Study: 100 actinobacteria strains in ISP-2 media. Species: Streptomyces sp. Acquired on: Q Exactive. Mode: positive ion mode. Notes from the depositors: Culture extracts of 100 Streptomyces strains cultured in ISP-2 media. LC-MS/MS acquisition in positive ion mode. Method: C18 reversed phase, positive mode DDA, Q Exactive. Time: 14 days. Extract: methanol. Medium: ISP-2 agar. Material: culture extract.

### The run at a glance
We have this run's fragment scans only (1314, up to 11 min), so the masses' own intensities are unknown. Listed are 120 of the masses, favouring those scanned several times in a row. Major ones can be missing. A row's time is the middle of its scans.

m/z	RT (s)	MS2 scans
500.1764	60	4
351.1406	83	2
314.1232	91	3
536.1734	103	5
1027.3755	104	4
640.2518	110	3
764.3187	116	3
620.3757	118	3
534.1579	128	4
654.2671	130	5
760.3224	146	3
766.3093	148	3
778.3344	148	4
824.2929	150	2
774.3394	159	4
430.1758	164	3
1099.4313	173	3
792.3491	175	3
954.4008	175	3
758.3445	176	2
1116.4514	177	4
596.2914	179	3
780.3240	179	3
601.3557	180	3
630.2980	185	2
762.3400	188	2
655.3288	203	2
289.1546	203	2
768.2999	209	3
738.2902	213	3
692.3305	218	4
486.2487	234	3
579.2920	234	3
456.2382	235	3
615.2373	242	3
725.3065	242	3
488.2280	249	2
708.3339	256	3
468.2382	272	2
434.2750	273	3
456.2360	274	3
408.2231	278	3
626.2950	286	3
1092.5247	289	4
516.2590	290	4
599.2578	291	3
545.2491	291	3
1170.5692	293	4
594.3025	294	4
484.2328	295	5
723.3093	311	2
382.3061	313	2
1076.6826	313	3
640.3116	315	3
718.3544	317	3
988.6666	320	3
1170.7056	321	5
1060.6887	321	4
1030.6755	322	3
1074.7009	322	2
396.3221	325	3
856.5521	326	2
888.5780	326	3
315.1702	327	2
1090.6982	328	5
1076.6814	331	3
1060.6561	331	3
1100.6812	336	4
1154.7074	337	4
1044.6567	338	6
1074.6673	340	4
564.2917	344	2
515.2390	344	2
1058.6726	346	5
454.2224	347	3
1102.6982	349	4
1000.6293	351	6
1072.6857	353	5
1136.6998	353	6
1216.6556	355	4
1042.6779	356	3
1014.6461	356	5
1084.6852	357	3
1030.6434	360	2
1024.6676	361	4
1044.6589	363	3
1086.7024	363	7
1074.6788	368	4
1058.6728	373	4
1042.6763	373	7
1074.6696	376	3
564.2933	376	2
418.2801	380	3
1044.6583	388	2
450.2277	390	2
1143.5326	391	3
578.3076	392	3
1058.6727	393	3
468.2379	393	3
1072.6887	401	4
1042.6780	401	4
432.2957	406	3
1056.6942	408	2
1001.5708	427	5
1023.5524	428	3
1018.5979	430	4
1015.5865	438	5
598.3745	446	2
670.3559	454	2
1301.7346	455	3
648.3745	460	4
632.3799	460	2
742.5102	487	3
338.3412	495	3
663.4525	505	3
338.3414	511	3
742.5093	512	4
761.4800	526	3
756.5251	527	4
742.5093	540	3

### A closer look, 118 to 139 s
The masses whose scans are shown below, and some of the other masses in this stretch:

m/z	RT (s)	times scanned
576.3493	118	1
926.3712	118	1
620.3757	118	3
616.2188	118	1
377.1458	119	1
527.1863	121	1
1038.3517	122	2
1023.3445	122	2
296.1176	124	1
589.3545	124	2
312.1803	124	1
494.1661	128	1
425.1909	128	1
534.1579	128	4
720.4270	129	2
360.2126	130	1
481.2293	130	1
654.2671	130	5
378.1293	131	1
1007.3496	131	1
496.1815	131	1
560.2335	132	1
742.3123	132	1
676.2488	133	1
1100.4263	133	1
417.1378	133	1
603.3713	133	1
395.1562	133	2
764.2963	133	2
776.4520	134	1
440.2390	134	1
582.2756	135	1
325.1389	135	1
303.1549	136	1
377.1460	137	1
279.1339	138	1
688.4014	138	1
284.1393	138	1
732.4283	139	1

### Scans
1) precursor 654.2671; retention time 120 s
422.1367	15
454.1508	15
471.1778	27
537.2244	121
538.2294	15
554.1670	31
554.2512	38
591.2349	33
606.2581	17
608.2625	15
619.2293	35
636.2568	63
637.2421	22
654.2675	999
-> Mass differences fit NH3 to 637.2421, H2O to 636.2568, H2O + NH3 to 619.2293, CH2O2 to 608.2625. Tentative formulas, best first: C36H41NNaO9+, score 0.31; C33H40N3O11+, score 0.11. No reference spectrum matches.

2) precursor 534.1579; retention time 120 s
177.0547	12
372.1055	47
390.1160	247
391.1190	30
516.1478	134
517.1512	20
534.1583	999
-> [M+Na]+ of C23H29NO12; a weak lead is Hygromycin A, CC(=O)C1OC(Oc2ccc(C=C(C)C(=O)NC3C(O)C(O)C4OCOC4C3O)cc2O)C(O)C1O or something close to it. Confidence 0.69.
Peak assignments: 534.1583 = C23H29NNaO12+ (precursor); 516.1478 = C23H27NNaO11+ loss of H2O; 390.1160 = C17H21NNaO8+; 372.1055 = C17H19NNaO7+; 177.0547 = C10H9O3+

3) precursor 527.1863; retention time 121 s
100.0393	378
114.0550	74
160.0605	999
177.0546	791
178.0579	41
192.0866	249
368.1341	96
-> Ion C23H31N2O12+, likely [M+H]+ of C23H30N2O12; structure open. Confidence 0.93.
Peak assignments: 368.1341 = C17H22NO8+; 192.0866 = C7H14NO5+; 177.0546 = C10H9O3+; 160.0605 = C6H10NO4+; 114.0550 = C5H8NO2+; 100.0393 = C4H6NO2+
Ranked candidates for C23H30N2O12 [M+H]+: CC(=Cc1ccc(OC2OC(C(C)=NO)C(O)C2O)c(O)c1)C(=O)NC1C(O)C(O)C2OCOC2C1O, p=47%; not listed, p=53%

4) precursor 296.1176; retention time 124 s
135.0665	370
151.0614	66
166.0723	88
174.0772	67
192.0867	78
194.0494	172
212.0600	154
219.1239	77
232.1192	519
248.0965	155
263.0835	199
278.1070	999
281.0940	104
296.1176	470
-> Ion C12H18N5O2S+, likely [M+H]+ of C12H17N5O2S; structure open. Confidence 0.81.
Peak assignments: 296.1176 = C12H18N5O2S+ (precursor); 281.0940 = C11H15N5O2S+•; 278.1070 = C12H16N5OS+ loss of H2O; 263.0835 = C11H13N5OS+•; 248.0965 = C11H14N5S+ loss of CH4O2; 232.1192 = C11H14N5O+ loss of CH4OS; 219.1239 = C11H15N4O+ loss of CH3NOS; 212.0600 = C7H10N5OS+ loss of C5H8O; 194.0494 = C7H8N5S+; 174.0772 = C8H8N5+; 166.0723 = C6H8N5O+; 151.0614 = C6H7N4O+; 135.0665 = C6H7N4+

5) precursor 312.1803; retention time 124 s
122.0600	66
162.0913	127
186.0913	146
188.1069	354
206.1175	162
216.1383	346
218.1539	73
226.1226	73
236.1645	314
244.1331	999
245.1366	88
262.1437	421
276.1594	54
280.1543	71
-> Ion C16H26NO5+, likely [M+H]+ of C16H25NO5; structure open. Confidence 0.79.
Peak assignments: 280.1543 = C15H22NO4+ loss of CH4O; 276.1594 = C16H22NO3+ loss of 2 H2O; 262.1437 = C15H20NO3+; 244.1331 = C15H18NO2+; 236.1645 = C14H22NO2+ loss of C2H4O3; 226.1226 = C15H16NO+; 218.1539 = C14H20NO+ loss of C2H6O4; 216.1383 = C14H18NO+; 206.1175 = C12H16NO2+; 162.0913 = C10H12NO+; 122.0600 = C7H8NO+

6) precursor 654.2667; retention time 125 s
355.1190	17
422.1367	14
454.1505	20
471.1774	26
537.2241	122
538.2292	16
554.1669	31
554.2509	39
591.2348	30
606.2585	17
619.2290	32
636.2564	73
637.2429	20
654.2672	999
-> Mass differences fit H2O to 636.2564, H2O + NH3 to 619.2290. Tentative formulas, best first: C33H40N3O11+, score 0.33; C36H41NNaO9+, score 0.18. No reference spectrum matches.

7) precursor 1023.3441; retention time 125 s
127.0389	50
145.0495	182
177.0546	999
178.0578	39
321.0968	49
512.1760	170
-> Composition C46H59N2O24+; not identified further. Confidence 0.90. Class: Organooxygen compounds.
Peak assignments: 512.1760 = C23H30NO12+; 321.0968 = C16H17O7+; 177.0546 = C10H9O3+; 145.0495 = C6H9O4+; 127.0389 = C6H7O3+

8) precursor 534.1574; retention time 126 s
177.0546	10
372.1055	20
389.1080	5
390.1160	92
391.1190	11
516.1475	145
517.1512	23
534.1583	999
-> [M+Na]+ of C23H29NO12; a weak lead is Hygromycin A, CC(=O)C1OC(Oc2ccc(C=C(C)C(=O)NC3C(O)C(O)C4OCOC4C3O)cc2O)C(O)C1O or something close to it. Confidence 0.69. Class: Organooxygen compounds.
Peak assignments: 534.1583 = C23H29NNaO12+ (precursor); 516.1475 = C23H27NNaO11+ loss of H2O; 390.1160 = C17H21NNaO8+; 372.1055 = C17H19NNaO7+; 177.0546 = C10H9O3+

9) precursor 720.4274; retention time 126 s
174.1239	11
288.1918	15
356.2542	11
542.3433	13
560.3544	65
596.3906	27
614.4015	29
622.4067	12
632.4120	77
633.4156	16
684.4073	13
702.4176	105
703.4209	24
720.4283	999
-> Mass differences fit H2O to 702.4176, 2 H2O to 684.4073. Tentative formulas, best first: C34H62N3O13+, score 0.24. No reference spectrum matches.

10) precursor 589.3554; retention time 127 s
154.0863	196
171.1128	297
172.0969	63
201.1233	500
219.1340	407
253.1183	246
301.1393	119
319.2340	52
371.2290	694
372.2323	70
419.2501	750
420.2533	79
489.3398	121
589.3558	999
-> Ion C26H49N6O9+, likely [M+H]+ of C26H48N6O9; structure open. Confidence 0.98. Class: Fatty Acyls.
Peak assignments: 589.3558 = C26H49N6O9+ (precursor); 489.3398 = C22H45N6O6+; 419.2501 = C18H35N4O7+; 319.2340 = C14H31N4O4+; 219.1340 = C9H19N2O4+; 201.1233 = C9H17N2O3+; 172.0969 = C8H14NO3+; 171.1128 = C8H15N2O2+; 154.0863 = C8H12NO2+

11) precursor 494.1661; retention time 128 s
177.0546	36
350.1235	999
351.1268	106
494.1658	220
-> Ion formula probably C23H28NO11+. This ion alone may not settle the call. Confidence 0.76.
Peak assignments: 494.1658 = C23H28NO11+ (precursor); 350.1235 = C17H20NO7+

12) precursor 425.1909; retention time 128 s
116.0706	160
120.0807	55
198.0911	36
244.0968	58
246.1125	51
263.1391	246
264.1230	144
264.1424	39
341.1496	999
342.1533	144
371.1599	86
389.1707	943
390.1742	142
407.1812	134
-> Ion C20H29N2O8+, likely [M+H]+ of C20H28N2O8; structure open. Confidence 0.98.
Peak assignments: 407.1812 = C20H27N2O7+ loss of H2O; 389.1707 = C20H25N2O6+ loss of 2 H2O; 371.1599 = C20H23N2O5+ loss of 3 H2O; 341.1496 = C19H21N2O4+; 264.1230 = C14H18NO4+; 263.1391 = C14H19N2O3+; 246.1125 = C14H16NO3+; 244.0968 = C14H14NO3+; 120.0807 = C8H10N+; 116.0706 = C5H10NO2+
Ranked candidates for C20H28N2O8 [M+H]+: O=C(CNC(Cc1ccccc1)C(=O)N1CCCC1C(=O)O)C(O)C(O)C(O)CO (in silico), p=16%; O=C(O)C1CCCN1C(=O)C(Cc1ccccc1)NCC1(O)OC(CO)C(O)C1O (in silico), p=3%; not listed, p=81%

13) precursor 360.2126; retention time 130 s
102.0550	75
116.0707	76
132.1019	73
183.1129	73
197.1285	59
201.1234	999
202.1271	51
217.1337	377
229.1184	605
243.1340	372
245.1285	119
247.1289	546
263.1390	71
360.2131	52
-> Ion C16H30N3O6+, likely [M+H]+ of C16H29N3O6; structure open. Confidence 0.98.
Peak assignments: 360.2131 = C16H30N3O6+ (precursor); 263.1390 = C14H19N2O3+; 247.1289 = C10H19N2O5+; 245.1285 = C14H17N2O2+; 243.1340 = C11H19N2O4+; 229.1184 = C10H17N2O4+; 217.1337 = C13H17N2O+; 201.1234 = C9H17N2O3+; 197.1285 = C10H17N2O2+; 183.1129 = C9H15N2O2+; 132.1019 = C6H14NO2+; 116.0707 = C5H10NO2+; 102.0550 = C4H8NO2+

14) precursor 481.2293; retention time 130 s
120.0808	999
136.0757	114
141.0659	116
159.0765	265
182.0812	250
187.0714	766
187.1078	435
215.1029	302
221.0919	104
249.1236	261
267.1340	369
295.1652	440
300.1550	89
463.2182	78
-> Ion C22H33N4O8+, likely [M+H]+ of C22H32N4O8; structure open. Confidence 0.99.
Peak assignments: 463.2182 = C22H31N4O7+ loss of H2O; 300.1550 = C13H22N3O5+; 295.1652 = C15H23N2O4+; 267.1340 = C13H19N2O4+; 249.1236 = C13H17N2O3+; 221.0919 = C11H13N2O3+; 215.1029 = C9H15N2O4+; 187.1078 = C8H15N2O3+; 187.0714 = C7H11N2O4+; 182.0812 = C9H12NO3+; 159.0765 = C6H11N2O3+; 141.0659 = C6H9N2O2+; 136.0757 = C8H10NO+; 120.0808 = C8H10N+

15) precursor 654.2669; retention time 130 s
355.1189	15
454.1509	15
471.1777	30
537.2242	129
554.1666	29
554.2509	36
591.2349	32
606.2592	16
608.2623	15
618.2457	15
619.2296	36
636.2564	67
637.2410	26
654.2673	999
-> Mass differences fit NH3 to 637.2410, H2O to 636.2564, H2O + NH3 to 619.2296, CH2O2 to 608.2623. Tentative formulas, best first: C33H40N3O11+, score 0.37; C34H44N3O6S2+, score 0.10. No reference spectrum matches.

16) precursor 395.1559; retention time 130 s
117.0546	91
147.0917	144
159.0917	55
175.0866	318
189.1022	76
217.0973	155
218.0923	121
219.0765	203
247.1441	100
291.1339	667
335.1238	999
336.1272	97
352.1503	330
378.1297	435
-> Composition C17H23N4O7+; not identified further. Confidence 0.93.
Peak assignments: 378.1297 = C17H20N3O7+ loss of NH3; 352.1503 = C16H22N3O6+ loss of HNCO; 335.1238 = C16H19N2O6+ loss of CH4N2O; 291.1339 = C15H19N2O4+; 247.1441 = C14H19N2O2+; 219.0765 = C11H11N2O3+; 218.0923 = C11H12N3O2+; 217.0973 = C12H13N2O2+; 189.1022 = C11H13N2O+; 175.0866 = C10H11N2O+; 159.0917 = C10H11N2+; 147.0917 = C9H11N2+; 117.0546 = C5H9O3+

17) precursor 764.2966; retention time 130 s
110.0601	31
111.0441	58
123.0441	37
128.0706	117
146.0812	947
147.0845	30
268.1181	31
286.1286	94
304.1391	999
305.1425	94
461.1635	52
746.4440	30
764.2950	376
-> Ion formula probably C33H50NO19+. Confidence 0.80.
Peak assignments: 764.2950 = C33H50NO19+ (precursor); 461.1635 = C20H29O12+; 304.1391 = C13H22NO7+; 286.1286 = C13H20NO6+; 146.0812 = C6H12NO3+; 128.0706 = C6H10NO2+; 111.0441 = C6H7O2+

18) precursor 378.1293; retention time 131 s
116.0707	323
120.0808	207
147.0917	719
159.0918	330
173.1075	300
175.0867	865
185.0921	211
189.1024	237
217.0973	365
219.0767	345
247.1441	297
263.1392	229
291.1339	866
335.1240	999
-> Composition C17H20N3O7+; not identified further. This ion alone may not settle the call. Confidence 0.91.
Peak assignments: 335.1240 = C16H19N2O6+ loss of HNCO; 291.1339 = C15H19N2O4+ loss of C2HNO3; 263.1392 = C14H19N2O3+; 247.1441 = C14H19N2O2+; 219.0767 = C11H11N2O3+; 217.0973 = C12H13N2O2+; 189.1024 = C11H13N2O+; 185.0921 = C8H13N2O3+; 175.0867 = C10H11N2O+; 173.1075 = C11H13N2+; 159.0918 = C10H11N2+; 147.0917 = C9H11N2+; 120.0808 = C8H10N+; 116.0707 = C5H10NO2+

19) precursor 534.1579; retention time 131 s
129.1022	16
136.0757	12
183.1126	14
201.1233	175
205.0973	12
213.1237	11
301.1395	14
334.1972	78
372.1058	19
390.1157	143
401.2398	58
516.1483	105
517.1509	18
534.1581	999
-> Composition C23H29NNaO12+; not identified further. A better scan would help confirm this.

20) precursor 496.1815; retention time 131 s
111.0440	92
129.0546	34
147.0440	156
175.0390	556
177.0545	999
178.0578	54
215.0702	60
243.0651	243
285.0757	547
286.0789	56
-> Ion formula probably C23H30NO11+. Confidence 0.67.
Peak assignments: 285.0757 = C16H13O5+; 243.0651 = C14H11O4+; 215.0702 = C13H11O3+; 177.0545 = C10H9O3+; 175.0390 = C10H7O3+; 147.0440 = C9H7O2+; 111.0440 = C6H7O2+

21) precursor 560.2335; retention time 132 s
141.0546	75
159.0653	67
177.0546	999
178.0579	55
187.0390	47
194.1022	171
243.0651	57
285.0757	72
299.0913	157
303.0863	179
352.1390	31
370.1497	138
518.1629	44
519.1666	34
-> Ion C25H38NO13+, likely [M+NH4]+ of C25H34O13; structure open. Confidence 0.86.
Peak assignments: 370.1497 = C17H24NO8+; 303.0863 = C16H15O6+; 299.0913 = C17H15O5+; 285.0757 = C16H13O5+; 243.0651 = C14H11O4+; 194.1022 = C7H16NO5+; 187.0390 = C11H7O3+; 177.0546 = C10H9O3+; 159.0653 = C7H11O4+; 141.0546 = C7H9O3+

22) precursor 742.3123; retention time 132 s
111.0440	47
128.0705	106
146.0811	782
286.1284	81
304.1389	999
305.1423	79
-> Tentative formulas, best first: C31H52NO19+, score 0.90. Assuming C31H52NO19+: assigned product ions: 304.1389 C13H22NO7+, 286.1284 C13H20NO6+, 111.0440 C6H7O2+. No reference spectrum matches.

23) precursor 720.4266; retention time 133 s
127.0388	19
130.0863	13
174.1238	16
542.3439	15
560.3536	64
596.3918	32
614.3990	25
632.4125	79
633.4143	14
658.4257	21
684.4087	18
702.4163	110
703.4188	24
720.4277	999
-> Mass differences fit H2O to 702.4163. Tentative formulas, best first: C34H62N3O13+, score 0.19. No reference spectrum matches.

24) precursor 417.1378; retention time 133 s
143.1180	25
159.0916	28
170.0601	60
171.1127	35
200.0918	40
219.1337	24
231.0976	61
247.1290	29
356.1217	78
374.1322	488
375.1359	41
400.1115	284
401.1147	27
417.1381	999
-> Ion C17H22N4NaO7+, likely [M+Na]+ of C17H22N4O7; structure open. Confidence 0.77.
Peak assignments: 417.1381 = C17H22N4NaO7+ (precursor); 400.1115 = C17H19N3NaO7+ loss of NH3; 374.1322 = C16H21N3NaO6+ loss of HNCO; 356.1217 = C16H19N3NaO5+ loss of CH3NO2; 247.1290 = C10H19N2O5+; 231.0976 = C9H15N2O5+; 219.1337 = C9H19N2O4+; 200.0918 = C9H14NO4+; 171.1127 = C8H15N2O2+; 170.0601 = C11H8NO+; 159.0916 = C10H11N2+; 143.1180 = C7H15N2O+

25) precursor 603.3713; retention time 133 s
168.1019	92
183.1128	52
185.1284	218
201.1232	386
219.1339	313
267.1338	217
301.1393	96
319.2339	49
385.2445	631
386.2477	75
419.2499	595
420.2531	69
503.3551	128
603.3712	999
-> Ion C27H51N6O9+, likely [M+H]+ of C27H50N6O9; structure open. Confidence 0.99.
Peak assignments: 603.3712 = C27H51N6O9+ (precursor); 503.3551 = C23H47N6O6+; 419.2499 = C18H35N4O7+; 319.2339 = C14H31N4O4+; 219.1339 = C9H19N2O4+; 201.1232 = C9H17N2O3+; 185.1284 = C9H17N2O2+; 183.1128 = C9H15N2O2+; 168.1019 = C9H14NO2+
Ranked candidates for C27H50N6O9 [M+H]+: NCCCCCNC(=O)CCC(=O)N(O)CCCCCNC(=O)CCC(=O)N(O)CCCCCNC(=O)CCC(=O)O (in silico), p=12%; not listed, p=88%

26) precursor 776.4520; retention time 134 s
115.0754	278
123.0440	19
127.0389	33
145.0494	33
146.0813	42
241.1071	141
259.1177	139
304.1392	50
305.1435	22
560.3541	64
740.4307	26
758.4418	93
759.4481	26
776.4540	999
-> Mass differences fit H2O to 758.4418. Fragments with one fitting formula: 146.0813 C6H12NO3+, 115.0754 C6H11O2+. No formula scored well. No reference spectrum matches.

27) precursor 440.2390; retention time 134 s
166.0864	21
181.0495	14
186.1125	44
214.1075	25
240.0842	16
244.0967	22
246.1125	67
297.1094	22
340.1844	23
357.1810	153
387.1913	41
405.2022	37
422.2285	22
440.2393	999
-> Mass differences fit H2O to 422.2285, H2O + NH3 to 405.2022. No formula scored well. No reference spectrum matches.

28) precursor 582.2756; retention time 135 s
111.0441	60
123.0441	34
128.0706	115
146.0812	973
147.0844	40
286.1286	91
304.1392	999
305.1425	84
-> Ion formula probably C24H41N5NaO10+. This ion alone may not settle the call. Confidence 0.51.
Peak assignments: 146.0812 = C6H12NO3+; 128.0706 = C6H10NO2+; 111.0441 = C6H7O2+

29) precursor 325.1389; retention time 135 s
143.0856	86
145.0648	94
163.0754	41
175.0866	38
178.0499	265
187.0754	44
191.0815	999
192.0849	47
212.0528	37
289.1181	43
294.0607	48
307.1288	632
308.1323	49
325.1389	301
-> Tentatively Quinoxalinedione + 2Methyl +, Cc1cc2[nH]c(=O)c(=O)n(CC(O)C(O)C(O)CO)c2cc1C (C15H20N2O6, [M+H]+). Confidence 0.54.
Peak assignments: 325.1389 = C15H21N2O6+ (precursor); 307.1288 = C15H19N2O5+ loss of H2O; 289.1181 = C15H17N2O4+ loss of 2 H2O; 191.0815 = C10H11N2O2+; 187.0754 = C12H11O2+; 178.0499 = C9H8NO3+; 163.0754 = C10H11O2+; 145.0648 = C10H9O+; 143.0856 = C11H11+
Ranked candidates for C15H20N2O6 [M+H]+: Quinoxalinedione + 2Methyl +, Cc1cc2[nH]c(=O)c(=O)n(CC(O)C(O)C(O)CO)c2cc1C, p=54%; CC1NC(=O)c2ccccc2N(CC(O)C(O)C(O)CO)C1=O, p=4%; Cc1cc2[nH]c(=O)c(=O)[nH]c2c(CC(O)C(O)C(O)CO)c1C, p=4%; not listed, p=38%

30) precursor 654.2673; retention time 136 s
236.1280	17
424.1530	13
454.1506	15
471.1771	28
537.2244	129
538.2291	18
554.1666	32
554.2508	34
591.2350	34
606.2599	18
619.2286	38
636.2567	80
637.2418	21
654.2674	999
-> Mass differences fit NH3 to 637.2418, H2O to 636.2567, H2O + NH3 to 619.2286. Tentative formulas, best first: C34H44N3O6S2+, score 0.13. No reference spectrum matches.

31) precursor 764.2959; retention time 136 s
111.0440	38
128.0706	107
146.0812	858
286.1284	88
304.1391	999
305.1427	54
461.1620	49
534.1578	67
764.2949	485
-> Ion formula probably C33H50NO19+. Confidence 0.80.
Peak assignments: 764.2949 = C33H50NO19+ (precursor); 304.1391 = C13H22NO7+; 286.1284 = C13H20NO6+; 146.0812 = C6H12NO3+; 128.0706 = C6H10NO2+

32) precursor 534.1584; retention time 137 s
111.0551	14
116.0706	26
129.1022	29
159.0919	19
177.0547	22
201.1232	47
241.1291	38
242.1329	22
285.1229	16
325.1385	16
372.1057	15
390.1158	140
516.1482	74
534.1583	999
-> [M+Na]+ of C23H29NO12; a weak lead is Hygromycin A, CC(=O)C1OC(Oc2ccc(C=C(C)C(=O)NC3C(O)C(O)C4OCOC4C3O)cc2O)C(O)C1O or something close to it. A better scan would help confirm this. Confidence 0.59.
Peak assignments: 534.1583 = C23H29NNaO12+ (precursor); 516.1482 = C23H27NNaO11+ loss of H2O; 390.1158 = C17H21NNaO8+; 372.1057 = C17H19NNaO7+; 241.1291 = C9H21O7+; 177.0547 = C10H9O3+; 116.0706 = C5H10NO2+

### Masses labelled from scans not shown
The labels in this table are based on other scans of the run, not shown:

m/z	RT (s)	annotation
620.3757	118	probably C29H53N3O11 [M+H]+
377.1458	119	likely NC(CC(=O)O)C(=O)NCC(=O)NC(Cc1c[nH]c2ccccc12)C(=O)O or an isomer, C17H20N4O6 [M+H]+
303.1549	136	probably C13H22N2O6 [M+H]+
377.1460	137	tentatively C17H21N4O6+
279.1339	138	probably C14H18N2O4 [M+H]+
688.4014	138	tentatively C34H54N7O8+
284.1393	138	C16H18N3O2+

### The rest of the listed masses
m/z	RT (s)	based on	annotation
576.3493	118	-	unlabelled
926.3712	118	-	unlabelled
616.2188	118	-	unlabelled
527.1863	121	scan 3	probably C23H30N2O12 [M+H]+
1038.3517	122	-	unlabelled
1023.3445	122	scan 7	C46H59N2O24+
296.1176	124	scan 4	probably C12H17N5O2S [M+H]+
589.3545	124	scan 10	probably C26H48N6O9 [M+H]+
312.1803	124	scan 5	probably C16H25NO5 [M+H]+
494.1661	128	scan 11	tentatively C23H28NO11+
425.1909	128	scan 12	probably C20H28N2O8 [M+H]+
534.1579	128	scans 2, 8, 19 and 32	tentatively Hygromycin A or an isomer, C23H29NO12 [M+Na]+
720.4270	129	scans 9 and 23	unlabelled
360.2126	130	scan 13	probably C16H29N3O6 [M+H]+
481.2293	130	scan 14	probably C22H32N4O8 [M+H]+
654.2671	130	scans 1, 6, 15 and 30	unlabelled
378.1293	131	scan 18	probably C17H20N3O7+
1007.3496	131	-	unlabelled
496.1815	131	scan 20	tentatively C23H30NO11+
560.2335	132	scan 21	probably C25H34O13 [M+NH4]+
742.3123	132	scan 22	unlabelled
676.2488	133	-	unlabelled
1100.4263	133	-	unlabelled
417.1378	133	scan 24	probably C17H22N4O7 [M+Na]+
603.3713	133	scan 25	probably C27H50N6O9 [M+H]+
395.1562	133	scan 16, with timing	probably [M+H]+ of the molecule that gives 417.1378 (C17H22N4O7)
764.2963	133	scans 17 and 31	tentatively C33H50NO19+
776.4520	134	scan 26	unlabelled
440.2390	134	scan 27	unlabelled
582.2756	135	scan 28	tentatively C24H41N5NaO10+
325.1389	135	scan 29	tentatively Quinoxalinedione + 2Methyl +, C15H20N2O6 [M+H]+
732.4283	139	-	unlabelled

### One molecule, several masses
- At 133 s, 2 masses probably come from one molecule, C17H22N4O7: 417.1378 [M+Na]+ and 395.1562 [M+H]+.